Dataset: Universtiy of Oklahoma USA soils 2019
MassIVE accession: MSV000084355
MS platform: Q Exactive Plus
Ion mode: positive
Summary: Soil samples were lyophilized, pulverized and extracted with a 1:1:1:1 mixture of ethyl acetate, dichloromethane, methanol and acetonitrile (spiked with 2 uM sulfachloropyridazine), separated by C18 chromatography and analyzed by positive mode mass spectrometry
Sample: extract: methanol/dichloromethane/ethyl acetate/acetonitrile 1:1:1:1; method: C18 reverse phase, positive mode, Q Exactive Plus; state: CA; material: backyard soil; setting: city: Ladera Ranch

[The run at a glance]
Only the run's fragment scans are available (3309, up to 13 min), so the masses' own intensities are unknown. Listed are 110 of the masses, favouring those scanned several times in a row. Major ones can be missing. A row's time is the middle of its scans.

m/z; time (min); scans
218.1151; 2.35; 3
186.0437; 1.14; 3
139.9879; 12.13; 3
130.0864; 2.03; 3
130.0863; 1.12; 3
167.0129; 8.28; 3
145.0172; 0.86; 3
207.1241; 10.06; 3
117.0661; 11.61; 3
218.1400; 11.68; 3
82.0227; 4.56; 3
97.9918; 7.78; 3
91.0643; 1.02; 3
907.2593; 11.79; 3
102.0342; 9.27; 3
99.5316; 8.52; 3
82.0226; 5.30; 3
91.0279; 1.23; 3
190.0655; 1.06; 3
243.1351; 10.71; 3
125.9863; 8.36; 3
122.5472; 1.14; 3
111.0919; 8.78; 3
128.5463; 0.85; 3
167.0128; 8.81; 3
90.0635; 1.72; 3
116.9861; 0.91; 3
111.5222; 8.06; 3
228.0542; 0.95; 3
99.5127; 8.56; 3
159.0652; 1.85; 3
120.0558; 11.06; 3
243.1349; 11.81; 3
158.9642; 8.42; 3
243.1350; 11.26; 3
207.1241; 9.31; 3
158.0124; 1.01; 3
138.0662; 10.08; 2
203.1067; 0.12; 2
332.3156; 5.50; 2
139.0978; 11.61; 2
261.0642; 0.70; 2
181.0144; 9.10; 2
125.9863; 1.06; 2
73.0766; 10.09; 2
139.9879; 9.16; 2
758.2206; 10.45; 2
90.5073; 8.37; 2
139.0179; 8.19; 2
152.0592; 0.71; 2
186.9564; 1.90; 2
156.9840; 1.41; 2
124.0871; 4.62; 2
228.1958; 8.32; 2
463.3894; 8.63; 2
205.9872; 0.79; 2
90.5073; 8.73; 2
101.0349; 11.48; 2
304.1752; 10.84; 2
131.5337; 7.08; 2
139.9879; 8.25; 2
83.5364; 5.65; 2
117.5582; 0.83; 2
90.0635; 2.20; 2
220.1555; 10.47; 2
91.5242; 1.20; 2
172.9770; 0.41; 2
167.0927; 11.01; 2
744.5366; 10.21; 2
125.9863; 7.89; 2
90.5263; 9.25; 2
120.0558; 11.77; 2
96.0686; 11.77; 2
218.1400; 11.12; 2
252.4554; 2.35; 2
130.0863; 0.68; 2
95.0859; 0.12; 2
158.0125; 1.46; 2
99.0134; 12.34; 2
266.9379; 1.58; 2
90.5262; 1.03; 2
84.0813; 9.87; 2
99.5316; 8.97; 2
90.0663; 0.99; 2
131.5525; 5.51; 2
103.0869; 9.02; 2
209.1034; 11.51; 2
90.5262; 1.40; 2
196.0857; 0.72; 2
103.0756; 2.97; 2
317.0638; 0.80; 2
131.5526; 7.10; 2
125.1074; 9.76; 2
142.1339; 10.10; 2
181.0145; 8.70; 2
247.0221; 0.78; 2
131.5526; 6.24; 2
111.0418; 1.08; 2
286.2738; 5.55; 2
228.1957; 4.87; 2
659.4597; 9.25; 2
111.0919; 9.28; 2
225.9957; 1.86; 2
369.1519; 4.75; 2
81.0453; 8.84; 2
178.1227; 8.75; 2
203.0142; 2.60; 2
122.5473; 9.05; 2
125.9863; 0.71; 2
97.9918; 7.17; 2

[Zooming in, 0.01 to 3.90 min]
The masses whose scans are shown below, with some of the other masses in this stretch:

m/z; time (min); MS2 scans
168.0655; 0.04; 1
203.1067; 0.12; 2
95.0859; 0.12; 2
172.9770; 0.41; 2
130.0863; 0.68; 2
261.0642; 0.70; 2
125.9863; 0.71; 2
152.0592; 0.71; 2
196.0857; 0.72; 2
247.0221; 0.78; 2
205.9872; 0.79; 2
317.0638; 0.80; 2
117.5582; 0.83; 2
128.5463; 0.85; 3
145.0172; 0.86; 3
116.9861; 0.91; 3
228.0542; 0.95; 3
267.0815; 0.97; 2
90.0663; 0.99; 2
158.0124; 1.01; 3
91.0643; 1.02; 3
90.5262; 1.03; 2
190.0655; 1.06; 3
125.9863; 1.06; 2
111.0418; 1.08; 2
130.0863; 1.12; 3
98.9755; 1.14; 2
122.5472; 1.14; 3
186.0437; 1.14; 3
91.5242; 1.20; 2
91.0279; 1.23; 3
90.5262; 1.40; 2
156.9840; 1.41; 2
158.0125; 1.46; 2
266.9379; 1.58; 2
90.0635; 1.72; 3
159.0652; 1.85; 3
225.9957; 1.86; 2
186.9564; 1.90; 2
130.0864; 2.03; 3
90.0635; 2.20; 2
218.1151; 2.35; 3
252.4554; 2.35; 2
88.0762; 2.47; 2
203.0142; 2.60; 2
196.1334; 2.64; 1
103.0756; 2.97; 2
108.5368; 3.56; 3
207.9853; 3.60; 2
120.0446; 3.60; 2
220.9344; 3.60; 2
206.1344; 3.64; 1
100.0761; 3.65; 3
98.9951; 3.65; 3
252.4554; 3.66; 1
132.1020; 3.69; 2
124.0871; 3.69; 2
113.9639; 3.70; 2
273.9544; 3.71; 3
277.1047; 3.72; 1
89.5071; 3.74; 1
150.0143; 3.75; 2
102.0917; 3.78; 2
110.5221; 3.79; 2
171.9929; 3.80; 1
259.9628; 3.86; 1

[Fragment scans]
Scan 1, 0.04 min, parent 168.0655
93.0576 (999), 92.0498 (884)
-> Likely formula C8H9NO3 ([M+H]+, ion C8H10NO3+). (p = 0.94).
Assigned peaks: m/z 92.0498 C6H6N+ loss of C2H4O3; m/z 93.0576 C6H7N+•
Possible structures for C8H9NO3 [M+H]+ (probability): anilino methyl carbonate, COC(=O)ONc1ccccc1 15%; 2-anilinooxyacetic acid, O=C(O)CONc1ccccc1 5%; other 80%

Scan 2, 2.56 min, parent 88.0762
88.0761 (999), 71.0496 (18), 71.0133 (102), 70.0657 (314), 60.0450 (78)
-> Likely formula C4H9NO ([M+H]+, ion C4H10NO+). (p = 0.90).
Assigned peaks: m/z 60.0450 C2H6NO+ loss of C2H4; m/z 70.0657 C4H8N+ loss of H2O; m/z 71.0496 C4H7O+ loss of NH3; m/z 88.0761 precursor
Possible structures for C4H9NO [M+H]+ (probability): N-ethylacetamide, CCNC(C)=O 43%; 3-methylazetidin-2-ol, CC1CNC1O 6%; 1-methylazetidin-2-ol, CN1CCC1O 6%; 2-methylazetidin-2-ol, CC1(O)CCN1 4%; other 41%

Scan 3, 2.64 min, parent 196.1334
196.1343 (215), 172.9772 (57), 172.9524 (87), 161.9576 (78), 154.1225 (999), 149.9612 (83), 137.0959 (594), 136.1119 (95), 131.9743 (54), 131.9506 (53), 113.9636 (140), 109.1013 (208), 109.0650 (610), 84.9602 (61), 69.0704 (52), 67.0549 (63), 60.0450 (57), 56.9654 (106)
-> The ion is C11H18NO2+. (p = 1.00).
Assigned peaks: m/z 60.0450 C2H6NO+; m/z 67.0549 C5H7+; m/z 69.0704 C5H9+; m/z 109.0650 C7H9O+ loss of C4H9NO; m/z 109.1013 C8H13+ loss of C3H5NO2; m/z 136.1119 C9H14N+ loss of C2H4O2; m/z 137.0959 C9H13O+ loss of C2H5NO; m/z 154.1225 C9H16NO+ loss of C2H2O; m/z 196.1343 precursor

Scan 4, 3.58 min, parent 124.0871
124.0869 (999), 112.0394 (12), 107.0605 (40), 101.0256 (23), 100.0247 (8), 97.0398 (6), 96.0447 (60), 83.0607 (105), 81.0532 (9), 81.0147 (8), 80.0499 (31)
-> The ion is C6H10N3+. (p = 1.00). Class: Diazines.
Assigned peaks: m/z 80.0499 C5H6N+ loss of CH4N2; m/z 83.0607 C4H7N2+ loss of C2H3N; m/z 107.0605 C6H7N2+ loss of NH3; m/z 124.0869 precursor

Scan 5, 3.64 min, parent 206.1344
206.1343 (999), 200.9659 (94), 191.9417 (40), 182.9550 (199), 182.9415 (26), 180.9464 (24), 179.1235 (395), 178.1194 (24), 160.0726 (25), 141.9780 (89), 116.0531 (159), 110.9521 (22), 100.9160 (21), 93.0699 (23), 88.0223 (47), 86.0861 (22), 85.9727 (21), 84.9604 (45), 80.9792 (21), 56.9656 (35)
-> Mass differences fit HCN to 179.1235.

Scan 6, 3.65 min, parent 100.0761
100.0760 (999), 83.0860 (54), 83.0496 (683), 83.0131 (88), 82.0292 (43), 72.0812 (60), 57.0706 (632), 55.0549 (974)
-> The ion is C5H10NO+. (p = 1.00).
Assigned peaks: m/z 55.0549 C4H7+ loss of CH3NO; m/z 57.0706 C4H9+ loss of HNCO; m/z 72.0812 C4H10N+ loss of CO; m/z 83.0496 C5H7O+ loss of NH3; m/z 100.0760 precursor

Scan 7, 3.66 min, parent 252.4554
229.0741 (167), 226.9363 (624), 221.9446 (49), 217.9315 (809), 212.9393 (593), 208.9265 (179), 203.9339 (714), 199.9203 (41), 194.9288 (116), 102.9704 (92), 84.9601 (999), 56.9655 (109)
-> Reads as inorganic or metal-containing ion. (p = 0.80)

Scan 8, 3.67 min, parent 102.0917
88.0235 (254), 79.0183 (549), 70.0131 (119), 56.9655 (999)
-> Ion formula probably C5H12NO+. Another ion of the same compound would help confirm this. Much of the strong signal is not assigned to this ion.

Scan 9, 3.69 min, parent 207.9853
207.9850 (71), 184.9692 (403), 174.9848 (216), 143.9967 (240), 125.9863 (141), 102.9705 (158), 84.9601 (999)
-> Reads as inorganic or metal-containing ion. (p = 0.80)

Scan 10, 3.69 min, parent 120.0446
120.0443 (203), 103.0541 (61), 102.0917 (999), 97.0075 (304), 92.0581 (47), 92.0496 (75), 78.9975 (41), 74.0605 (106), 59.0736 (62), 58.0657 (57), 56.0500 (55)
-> Ion formula probably C7H6NO+. This spectrum alone may not be enough to confirm it.

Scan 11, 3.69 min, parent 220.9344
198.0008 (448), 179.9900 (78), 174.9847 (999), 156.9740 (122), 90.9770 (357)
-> Reads as inorganic or metal-containing ion. (p = 0.80)

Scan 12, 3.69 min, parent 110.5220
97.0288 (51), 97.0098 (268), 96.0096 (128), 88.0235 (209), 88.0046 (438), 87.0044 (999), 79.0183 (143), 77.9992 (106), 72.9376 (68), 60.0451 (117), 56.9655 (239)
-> No annotation.

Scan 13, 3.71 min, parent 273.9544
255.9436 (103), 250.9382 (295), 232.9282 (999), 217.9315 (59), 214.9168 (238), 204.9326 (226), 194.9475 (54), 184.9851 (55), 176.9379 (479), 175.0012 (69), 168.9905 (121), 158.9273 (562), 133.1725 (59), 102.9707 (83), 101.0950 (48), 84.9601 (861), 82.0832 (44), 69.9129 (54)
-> Reads as inorganic or metal-containing ion. (p = 0.80)

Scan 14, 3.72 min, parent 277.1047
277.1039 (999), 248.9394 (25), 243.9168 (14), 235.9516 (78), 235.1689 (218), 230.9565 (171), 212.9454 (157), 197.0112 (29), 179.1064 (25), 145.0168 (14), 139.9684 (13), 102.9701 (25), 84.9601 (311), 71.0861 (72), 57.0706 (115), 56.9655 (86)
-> By mass alone: 71.0861 C5H11+, 57.0706 C4H9+.

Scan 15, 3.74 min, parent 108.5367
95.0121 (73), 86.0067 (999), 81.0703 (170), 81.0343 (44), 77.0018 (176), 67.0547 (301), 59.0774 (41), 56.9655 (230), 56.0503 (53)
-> Not annotated.

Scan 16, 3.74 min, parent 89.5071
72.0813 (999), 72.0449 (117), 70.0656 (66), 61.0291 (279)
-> No confident match or formula.

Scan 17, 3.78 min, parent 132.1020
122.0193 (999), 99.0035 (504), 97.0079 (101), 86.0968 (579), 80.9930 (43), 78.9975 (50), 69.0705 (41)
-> The ion is C6H14NO2+. Much of the strong signal is not assigned to this ion.

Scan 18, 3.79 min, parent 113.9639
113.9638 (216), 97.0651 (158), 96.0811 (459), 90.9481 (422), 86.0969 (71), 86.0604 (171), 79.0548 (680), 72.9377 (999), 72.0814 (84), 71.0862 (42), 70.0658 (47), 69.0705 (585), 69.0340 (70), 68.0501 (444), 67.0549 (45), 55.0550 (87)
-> Likely iron adduct ion: FeC2H4NO+. (p = 0.97)

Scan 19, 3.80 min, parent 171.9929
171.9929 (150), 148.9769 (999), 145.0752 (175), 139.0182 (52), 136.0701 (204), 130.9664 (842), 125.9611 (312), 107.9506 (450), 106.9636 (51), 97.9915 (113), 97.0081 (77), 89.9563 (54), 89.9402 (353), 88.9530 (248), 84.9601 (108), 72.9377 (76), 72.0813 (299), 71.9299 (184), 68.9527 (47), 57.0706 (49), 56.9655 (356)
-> Likely iron adduct ion: FeC4H8N2O2+. (p = 0.93)

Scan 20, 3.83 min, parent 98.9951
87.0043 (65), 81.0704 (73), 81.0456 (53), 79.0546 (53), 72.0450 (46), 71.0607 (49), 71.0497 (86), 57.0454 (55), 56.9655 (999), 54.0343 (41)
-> No confident match or formula.

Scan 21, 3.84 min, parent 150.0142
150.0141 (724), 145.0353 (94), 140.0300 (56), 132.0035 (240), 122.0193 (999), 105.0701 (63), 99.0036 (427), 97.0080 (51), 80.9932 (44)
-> Mass differences fit H2O to 132.0035, CO to 122.0193.

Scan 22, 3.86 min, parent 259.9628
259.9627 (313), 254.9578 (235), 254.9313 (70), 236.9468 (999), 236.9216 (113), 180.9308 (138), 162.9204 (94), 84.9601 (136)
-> Reads as inorganic or metal-containing ion. (p = 0.80)

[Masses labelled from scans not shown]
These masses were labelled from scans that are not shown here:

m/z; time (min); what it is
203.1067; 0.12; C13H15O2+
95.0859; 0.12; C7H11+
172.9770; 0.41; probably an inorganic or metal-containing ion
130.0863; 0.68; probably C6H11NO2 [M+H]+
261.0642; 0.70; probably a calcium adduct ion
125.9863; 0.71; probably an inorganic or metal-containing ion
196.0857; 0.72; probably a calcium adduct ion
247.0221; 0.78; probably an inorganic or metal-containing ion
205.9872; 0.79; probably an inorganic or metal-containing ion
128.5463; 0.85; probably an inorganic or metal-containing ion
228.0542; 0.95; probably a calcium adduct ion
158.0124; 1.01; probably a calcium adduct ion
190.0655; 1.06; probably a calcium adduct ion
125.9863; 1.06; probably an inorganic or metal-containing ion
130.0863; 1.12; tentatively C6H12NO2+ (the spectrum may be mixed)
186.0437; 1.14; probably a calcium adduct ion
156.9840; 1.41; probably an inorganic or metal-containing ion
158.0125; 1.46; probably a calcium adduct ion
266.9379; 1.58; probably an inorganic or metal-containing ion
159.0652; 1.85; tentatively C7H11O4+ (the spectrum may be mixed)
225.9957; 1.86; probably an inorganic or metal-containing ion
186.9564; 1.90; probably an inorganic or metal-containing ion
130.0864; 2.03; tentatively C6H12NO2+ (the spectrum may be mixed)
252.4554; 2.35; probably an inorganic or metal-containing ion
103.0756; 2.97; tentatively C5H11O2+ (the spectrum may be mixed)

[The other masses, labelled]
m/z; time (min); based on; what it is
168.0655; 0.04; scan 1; probably C8H9NO3 [M+H]+
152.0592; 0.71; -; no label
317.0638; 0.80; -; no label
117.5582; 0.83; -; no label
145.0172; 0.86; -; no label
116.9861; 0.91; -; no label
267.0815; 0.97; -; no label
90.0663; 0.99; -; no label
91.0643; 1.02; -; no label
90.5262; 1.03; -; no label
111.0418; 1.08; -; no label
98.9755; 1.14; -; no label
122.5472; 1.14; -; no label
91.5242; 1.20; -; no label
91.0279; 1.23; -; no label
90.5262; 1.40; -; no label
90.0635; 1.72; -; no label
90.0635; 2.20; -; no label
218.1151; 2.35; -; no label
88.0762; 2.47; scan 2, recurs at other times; probably C4H9NO [M+H]+ (perhaps background, or a peak's tail)
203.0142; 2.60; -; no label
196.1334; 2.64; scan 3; C11H18NO2+
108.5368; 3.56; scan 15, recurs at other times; no label (perhaps background, or a peak's tail)
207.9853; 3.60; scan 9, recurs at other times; probably an inorganic or metal-containing ion (perhaps background, or a peak's tail)
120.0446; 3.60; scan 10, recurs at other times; tentatively C7H6NO+ (perhaps background, or a peak's tail)
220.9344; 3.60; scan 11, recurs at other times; probably an inorganic or metal-containing ion (perhaps background, or a peak's tail)
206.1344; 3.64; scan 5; no label
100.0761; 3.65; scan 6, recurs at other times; C5H10NO+ (perhaps background, or a peak's tail)
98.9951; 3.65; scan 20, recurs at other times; no label (perhaps background, or a peak's tail)
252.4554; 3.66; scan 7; probably an inorganic or metal-containing ion
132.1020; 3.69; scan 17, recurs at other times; probably C6H14NO2+ (the spectrum may be mixed) (perhaps background, or a peak's tail)
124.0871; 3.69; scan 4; C6H10N3+
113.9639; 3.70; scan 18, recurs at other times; probably an iron adduct ion (perhaps background, or a peak's tail)
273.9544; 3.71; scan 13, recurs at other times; probably an inorganic or metal-containing ion (perhaps background, or a peak's tail)
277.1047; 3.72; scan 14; no label
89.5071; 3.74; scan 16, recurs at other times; no label (perhaps background, or a peak's tail)
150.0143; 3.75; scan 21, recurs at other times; no label (perhaps background, or a peak's tail)
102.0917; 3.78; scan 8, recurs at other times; tentatively C5H12NO+ (the spectrum may be mixed) (perhaps background, or a peak's tail)
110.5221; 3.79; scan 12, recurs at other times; no label (perhaps background, or a peak's tail)
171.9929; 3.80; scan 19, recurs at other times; probably an iron adduct ion (perhaps background, or a peak's tail)
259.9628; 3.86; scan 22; probably an inorganic or metal-containing ion